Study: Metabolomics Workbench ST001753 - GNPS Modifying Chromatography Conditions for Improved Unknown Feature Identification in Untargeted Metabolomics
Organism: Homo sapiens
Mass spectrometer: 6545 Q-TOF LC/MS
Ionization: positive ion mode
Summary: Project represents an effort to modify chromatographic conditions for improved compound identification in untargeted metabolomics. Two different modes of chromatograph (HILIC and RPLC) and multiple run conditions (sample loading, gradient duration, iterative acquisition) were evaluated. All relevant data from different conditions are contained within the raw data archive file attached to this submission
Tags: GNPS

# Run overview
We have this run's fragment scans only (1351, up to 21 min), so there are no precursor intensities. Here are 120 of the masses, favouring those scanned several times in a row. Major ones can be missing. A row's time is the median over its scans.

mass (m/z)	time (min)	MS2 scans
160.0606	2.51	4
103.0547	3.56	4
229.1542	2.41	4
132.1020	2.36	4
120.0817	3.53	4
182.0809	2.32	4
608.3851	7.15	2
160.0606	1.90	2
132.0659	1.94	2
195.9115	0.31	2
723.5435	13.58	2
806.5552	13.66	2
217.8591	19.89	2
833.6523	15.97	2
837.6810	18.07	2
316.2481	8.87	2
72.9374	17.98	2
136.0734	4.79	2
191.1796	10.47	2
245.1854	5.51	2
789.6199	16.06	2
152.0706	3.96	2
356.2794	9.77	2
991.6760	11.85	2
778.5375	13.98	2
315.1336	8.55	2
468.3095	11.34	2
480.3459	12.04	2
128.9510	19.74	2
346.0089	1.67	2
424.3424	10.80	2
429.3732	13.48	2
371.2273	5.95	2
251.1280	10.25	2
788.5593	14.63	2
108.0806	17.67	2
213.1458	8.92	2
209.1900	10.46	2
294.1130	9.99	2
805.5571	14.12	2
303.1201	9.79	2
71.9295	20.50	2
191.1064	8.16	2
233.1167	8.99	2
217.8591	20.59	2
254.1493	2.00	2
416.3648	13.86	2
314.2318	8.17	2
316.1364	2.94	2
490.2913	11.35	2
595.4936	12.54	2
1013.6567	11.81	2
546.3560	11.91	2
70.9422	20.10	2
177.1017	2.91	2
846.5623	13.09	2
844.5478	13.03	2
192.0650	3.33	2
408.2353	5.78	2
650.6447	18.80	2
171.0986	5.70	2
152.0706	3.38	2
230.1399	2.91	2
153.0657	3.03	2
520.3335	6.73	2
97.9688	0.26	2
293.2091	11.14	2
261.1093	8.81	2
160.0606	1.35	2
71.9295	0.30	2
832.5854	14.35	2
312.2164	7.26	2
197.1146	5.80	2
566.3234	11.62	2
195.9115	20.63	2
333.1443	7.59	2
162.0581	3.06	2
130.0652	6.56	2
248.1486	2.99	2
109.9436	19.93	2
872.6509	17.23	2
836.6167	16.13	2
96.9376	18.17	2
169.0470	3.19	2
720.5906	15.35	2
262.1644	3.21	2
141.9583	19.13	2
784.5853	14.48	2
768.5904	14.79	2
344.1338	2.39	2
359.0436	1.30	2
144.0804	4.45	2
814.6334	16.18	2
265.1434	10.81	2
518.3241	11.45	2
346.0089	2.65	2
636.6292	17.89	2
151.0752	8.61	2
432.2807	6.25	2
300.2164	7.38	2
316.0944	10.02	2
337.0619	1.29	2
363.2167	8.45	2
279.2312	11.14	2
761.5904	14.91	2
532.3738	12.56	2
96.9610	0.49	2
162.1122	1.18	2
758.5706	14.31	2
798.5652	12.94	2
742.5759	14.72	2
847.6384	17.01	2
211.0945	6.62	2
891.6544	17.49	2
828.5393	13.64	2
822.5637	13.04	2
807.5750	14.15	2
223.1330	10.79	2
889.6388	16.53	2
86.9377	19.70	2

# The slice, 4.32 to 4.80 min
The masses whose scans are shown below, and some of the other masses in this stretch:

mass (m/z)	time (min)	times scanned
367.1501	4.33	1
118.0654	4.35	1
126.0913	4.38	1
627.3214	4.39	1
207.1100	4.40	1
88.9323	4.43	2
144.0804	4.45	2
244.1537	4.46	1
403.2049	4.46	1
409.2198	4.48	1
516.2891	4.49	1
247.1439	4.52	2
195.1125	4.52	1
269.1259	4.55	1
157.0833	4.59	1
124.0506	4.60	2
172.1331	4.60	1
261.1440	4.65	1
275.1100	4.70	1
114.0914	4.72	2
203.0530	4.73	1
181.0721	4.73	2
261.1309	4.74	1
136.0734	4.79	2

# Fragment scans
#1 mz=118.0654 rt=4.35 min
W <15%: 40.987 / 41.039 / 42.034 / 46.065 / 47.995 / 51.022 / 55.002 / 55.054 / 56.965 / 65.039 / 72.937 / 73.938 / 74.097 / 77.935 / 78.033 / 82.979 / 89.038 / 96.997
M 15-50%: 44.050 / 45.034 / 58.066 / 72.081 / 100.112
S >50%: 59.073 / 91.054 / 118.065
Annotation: The ion is C8H8N+. Possibly formed in the source.

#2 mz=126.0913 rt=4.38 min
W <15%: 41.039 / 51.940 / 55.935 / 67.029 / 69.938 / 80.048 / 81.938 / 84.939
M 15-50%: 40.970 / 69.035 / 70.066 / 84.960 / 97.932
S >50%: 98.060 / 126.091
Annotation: Tentative composition C7H12NO+. Another ion of the same compound would help confirm this. Confidence 0.83.
Peak assignments:
m/z 70.066 C4H8N+
m/z 98.060 C5H8NO+
m/z 126.091 precursor

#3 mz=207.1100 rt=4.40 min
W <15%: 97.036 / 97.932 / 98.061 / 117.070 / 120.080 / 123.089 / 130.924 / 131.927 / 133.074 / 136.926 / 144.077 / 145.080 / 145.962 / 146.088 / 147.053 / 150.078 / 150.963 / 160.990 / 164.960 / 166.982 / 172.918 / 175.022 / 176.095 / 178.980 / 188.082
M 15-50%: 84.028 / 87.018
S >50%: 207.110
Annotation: By mass alone: 98.061 C5H8NO+.

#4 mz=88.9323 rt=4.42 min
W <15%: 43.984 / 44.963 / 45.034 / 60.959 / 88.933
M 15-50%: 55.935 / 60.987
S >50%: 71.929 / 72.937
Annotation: Likely inorganic or metal-containing ion. Confidence 0.80.

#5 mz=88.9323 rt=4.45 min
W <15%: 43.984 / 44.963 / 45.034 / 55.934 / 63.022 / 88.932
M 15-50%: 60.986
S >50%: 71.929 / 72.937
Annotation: Likely inorganic or metal-containing ion. Confidence 0.80.

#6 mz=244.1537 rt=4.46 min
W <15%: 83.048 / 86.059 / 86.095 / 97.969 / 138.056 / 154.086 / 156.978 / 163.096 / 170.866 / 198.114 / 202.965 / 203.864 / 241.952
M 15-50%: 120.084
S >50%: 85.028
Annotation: Tentative composition C12H22NO4+. Confidence 0.78.
Peak assignments:
m/z 85.028 C4H5O2+
m/z 86.059 C4H8NO+
m/z 154.086 C8H12NO2+
m/z 163.096 C7H15O4+

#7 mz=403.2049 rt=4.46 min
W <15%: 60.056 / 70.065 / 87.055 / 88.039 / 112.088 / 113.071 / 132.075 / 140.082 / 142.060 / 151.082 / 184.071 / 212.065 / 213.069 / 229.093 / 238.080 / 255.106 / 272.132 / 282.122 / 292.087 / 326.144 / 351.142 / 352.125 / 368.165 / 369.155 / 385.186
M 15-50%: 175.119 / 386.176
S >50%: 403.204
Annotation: [M+H]+ of C14H26N8O6; a weak lead is Asn-Asn-Arg, NC(=O)CC(N)C(=O)NC(CC(N)=O)C(=O)NC(CCCN=C(N)N)C(=O)O or something close to it. Confidence 0.52.
Candidates for C14H26N8O6 [M+H]+, with the chance of each:
0.46 Asn-Asn-Arg, NC(=O)CC(N)C(=O)NC(CC(N)=O)C(=O)NC(CCCN=C(N)N)C(=O)O
0.54 none of these
Peak assignments:
m/z 70.065 C4H8N+
m/z 87.055 C3H7N2O+
m/z 88.039 C3H6NO2+
m/z 113.071 C5H9N2O+
m/z 140.082 C6H10N3O+
m/z 175.119 C6H15N4O2+
m/z 184.071 C7H10N3O3+
m/z 229.093 C8H13N4O4+
m/z 238.080 C8H10N6O3+•
m/z 255.106 C8H13N7O3+•
m/z 272.132 C8H16N8O3+•
m/z 386.176 C14H24N7O6+
m/z 403.204 precursor

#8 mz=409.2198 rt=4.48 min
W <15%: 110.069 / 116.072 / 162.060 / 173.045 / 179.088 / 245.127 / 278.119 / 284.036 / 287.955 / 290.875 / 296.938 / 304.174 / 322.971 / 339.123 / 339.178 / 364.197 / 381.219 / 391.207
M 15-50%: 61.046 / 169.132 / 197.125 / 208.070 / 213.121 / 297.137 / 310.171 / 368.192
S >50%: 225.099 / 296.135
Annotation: Tentative composition C18H29N6O5+. Confidence 0.54.
Peak assignments:
m/z 173.045 C8H5N4O+
m/z 197.125 C5H17N4O4+
m/z 208.070 C9H10N3O3+
m/z 213.121 C8H15N5O2+•
m/z 225.099 C9H13N4O3+
m/z 245.127 C14H17N2O2+
m/z 296.135 C12H18N5O4+
m/z 339.178 C14H23N6O4+
m/z 364.197 C17H26N5O4+
m/z 368.192 C16H26N5O5+
m/z 391.207 C18H27N6O4+

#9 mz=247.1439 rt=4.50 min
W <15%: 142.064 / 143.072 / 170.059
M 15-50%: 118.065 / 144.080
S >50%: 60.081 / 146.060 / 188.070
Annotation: C14H18N2O2, seen as [M+H]+. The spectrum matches Hypaphorine, C[N+](C)(C)C(Cc1c[nH]c2ccccc12)C(=O)[O-] (MSI level 2).
Peak assignments:
m/z 60.081 C3H10N+ protonated trimethylamine
m/z 118.065 C8H8N+
m/z 144.080 C10H10N+
m/z 146.060 C9H8NO+
m/z 170.059 C11H8NO+
m/z 188.070 C11H10NO2+

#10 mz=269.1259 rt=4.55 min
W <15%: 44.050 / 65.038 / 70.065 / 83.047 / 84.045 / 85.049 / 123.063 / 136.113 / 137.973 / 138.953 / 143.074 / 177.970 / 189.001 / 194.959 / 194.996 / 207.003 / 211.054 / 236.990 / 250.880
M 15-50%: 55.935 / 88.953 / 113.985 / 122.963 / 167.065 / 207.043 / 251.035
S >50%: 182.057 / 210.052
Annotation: Elutes with scan 9, and the two masses fit one molecule, C14H18N2O2, as [M+H]+ there and [M+Na]+ here. That would make the ion C14H18N2NaO2+.

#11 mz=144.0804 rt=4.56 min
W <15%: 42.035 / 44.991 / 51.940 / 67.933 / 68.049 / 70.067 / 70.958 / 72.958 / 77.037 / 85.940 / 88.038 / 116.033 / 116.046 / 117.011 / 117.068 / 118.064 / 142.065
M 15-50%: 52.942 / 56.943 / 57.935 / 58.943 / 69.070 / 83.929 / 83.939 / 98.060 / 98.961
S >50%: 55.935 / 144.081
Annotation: By mass alone: 142.065 C10H8N+, 69.070 C5H9+, 42.035 C2H4N+.

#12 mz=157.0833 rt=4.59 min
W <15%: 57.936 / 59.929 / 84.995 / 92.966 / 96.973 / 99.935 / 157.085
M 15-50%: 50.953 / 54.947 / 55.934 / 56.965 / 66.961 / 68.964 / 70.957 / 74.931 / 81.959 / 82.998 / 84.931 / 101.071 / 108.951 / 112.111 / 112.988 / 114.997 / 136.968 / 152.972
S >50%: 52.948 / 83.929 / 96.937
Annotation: Likely inorganic or metal-containing ion. This scan alone may not settle the call. Confidence 0.78.

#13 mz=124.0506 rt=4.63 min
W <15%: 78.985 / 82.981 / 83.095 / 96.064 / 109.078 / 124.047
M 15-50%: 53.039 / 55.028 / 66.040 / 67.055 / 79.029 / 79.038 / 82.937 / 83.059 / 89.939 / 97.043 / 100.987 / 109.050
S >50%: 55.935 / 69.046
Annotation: Likely formula C5H5N3O ([M+H]+, ion C5H6N3O+). Some main peaks are unassigned, so the spectrum may be mixed.

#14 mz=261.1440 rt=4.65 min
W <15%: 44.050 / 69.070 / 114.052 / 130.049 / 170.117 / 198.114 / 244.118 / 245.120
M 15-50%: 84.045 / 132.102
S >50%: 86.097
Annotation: [M+H]+ of C11H20N2O5; a weak lead is 2-[[(4S)-4-amino-4-carboxybutanoyl]amino]hexanoic acid, CCCCC(NC(=O)CCC(N)C(=O)O)C(=O)O or something close to it. Confidence 0.51.
Peak assignments:
m/z 84.045 C4H6NO+
m/z 86.097 C5H12N+
m/z 130.049 C5H8NO3+
m/z 132.102 C6H14NO2+
m/z 244.118 C11H18NO5+

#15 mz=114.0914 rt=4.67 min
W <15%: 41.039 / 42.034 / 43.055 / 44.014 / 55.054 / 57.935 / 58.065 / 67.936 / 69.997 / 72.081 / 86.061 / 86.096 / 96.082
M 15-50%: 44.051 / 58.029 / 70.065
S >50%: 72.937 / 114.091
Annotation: Likely formula C6H11NO ([M+H]+, ion C6H12NO+).

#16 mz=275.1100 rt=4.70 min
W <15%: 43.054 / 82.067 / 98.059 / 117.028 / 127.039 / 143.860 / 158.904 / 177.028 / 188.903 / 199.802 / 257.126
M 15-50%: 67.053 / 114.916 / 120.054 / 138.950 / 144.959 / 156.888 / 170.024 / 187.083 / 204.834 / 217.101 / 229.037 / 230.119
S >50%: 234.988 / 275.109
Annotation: By mass alone: 43.054 C3H7+.

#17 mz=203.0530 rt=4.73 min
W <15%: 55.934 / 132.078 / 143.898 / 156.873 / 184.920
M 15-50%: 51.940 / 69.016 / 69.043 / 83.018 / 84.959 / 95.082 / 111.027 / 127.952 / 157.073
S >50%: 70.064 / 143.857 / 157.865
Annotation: Tentative composition C7H8N4NaO2+. Another ion of the same compound would help confirm this. Some main peaks are unassigned, so the spectrum may be mixed.

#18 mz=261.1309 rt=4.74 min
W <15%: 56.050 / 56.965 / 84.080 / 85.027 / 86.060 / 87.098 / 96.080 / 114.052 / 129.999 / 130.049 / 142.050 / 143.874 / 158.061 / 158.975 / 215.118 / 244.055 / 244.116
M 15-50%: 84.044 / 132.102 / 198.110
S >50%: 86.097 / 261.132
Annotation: By mass alone: 132.102 C6H14NO2+, 86.097 C5H12N+, 84.044 C4H6NO+.

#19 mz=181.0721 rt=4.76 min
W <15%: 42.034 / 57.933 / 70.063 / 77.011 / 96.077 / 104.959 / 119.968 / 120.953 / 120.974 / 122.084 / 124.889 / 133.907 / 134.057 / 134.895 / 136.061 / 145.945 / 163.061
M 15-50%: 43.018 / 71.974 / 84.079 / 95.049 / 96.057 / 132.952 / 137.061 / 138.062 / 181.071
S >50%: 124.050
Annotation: Likely formula C7H8N4O2 ([M+H]+, ion C7H9N4O2+). Confidence 1.00.
Candidates for C7H8N4O2 [M+H]+, with the chance of each:
0.28 Theophylline, Cn1c(=O)c2[nH]cnc2n(C)c1=O
0.13 Paraxanthine, Cn1c(O)nc2ncn(C)c2c1=O
0.10 Cn1c2ncnc-2c(O)n(C)c1=O
0.49 none of these
Peak assignments:
m/z 42.034 C2H4N+
m/z 43.018 C2H3O+
m/z 124.050 C5H6N3O+
m/z 181.071 precursor

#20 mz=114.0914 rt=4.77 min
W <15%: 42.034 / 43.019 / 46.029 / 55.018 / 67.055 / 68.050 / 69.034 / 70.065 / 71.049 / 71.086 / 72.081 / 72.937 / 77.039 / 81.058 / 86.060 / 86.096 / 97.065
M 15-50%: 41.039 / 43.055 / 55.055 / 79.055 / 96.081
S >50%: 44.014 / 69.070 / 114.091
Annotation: Tentatively Caprolactam, OC1=NCCCCC1 (C6H11NO, [M+H]+). Confidence 0.63. Class: Lactams.
Candidates for C6H11NO [M+H]+, with the chance of each:
0.63 Caprolactam, OC1=NCCCCC1
0.03 Cyclohexanone oxime, ON=C1CCCCC1
0.34 none of these
Peak assignments:
m/z 41.039 C3H5+
m/z 42.034 C2H4N+
m/z 43.055 C3H7+
m/z 44.014 CH2NO+
m/z 55.018 C3H3O+
m/z 55.055 C4H7+
m/z 67.055 C5H7+
m/z 68.050 C4H6N+
m/z 69.070 C5H9+
m/z 70.065 C4H8N+
m/z 71.049 C4H7O+
m/z 71.086 C5H11+
m/z 72.081 C4H10N+
m/z 79.055 C6H7+
m/z 86.060 C4H8NO+
m/z 86.096 C5H12N+
m/z 96.081 C6H10N+
m/z 97.065 C6H9O+
m/z 114.091 precursor

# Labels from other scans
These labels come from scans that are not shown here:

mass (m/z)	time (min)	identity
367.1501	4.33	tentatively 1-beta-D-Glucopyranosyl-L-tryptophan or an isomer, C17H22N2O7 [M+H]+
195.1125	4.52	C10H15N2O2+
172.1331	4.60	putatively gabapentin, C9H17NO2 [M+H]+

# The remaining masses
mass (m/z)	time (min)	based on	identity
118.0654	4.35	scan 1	probably C8H8N+
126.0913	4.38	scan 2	tentatively C7H12NO+
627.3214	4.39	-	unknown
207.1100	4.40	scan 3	unknown
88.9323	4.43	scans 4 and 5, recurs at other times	probably an inorganic or metal-containing ion (perhaps background, or a peak's tail)
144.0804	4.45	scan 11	unknown
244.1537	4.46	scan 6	tentatively C12H22NO4+
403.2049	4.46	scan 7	tentatively Asn-Asn-Arg or an isomer, C14H26N8O6 [M+H]+
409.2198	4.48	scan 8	tentatively C18H29N6O5+
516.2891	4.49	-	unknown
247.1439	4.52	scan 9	putatively Hypaphorine, C14H18N2O2 [M+H]+
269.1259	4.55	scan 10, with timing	probably [M+Na]+ of the molecule that gives 247.1439 (putatively Hypaphorine)
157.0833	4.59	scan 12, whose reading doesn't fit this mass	unknown
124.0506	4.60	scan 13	probably C5H5N3O [M+H]+ (the spectrum may be mixed)
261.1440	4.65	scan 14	tentatively 2-[[(4S)-4-amino-4-carboxybutanoyl]amino]hexanoic acid or an isomer, C11H20N2O5 [M+H]+
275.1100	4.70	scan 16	unknown
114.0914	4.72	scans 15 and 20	tentatively Caprolactam, C6H11NO [M+H]+, usually a lab contaminant
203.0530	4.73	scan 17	tentatively C7H8N4NaO2+ (the spectrum may be mixed)
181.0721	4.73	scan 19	probably C7H8N4O2 [M+H]+
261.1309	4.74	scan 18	unknown
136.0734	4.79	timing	probably [M+Na]+ of the molecule that gives 114.0914 (tentatively Caprolactam), usually a lab contaminant

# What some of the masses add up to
- At 4.52 min, 2 masses probably come from one molecule, putatively Hypaphorine (C14H18N2O2): 247.1439 [M+H]+ and 269.1259 [M+Na]+.
- At 4.72 min, 2 masses probably come from one molecule, tentatively Caprolactam (C6H11NO), usually a lab contaminant: 114.0914 [M+H]+ and 136.0734 [M+Na]+.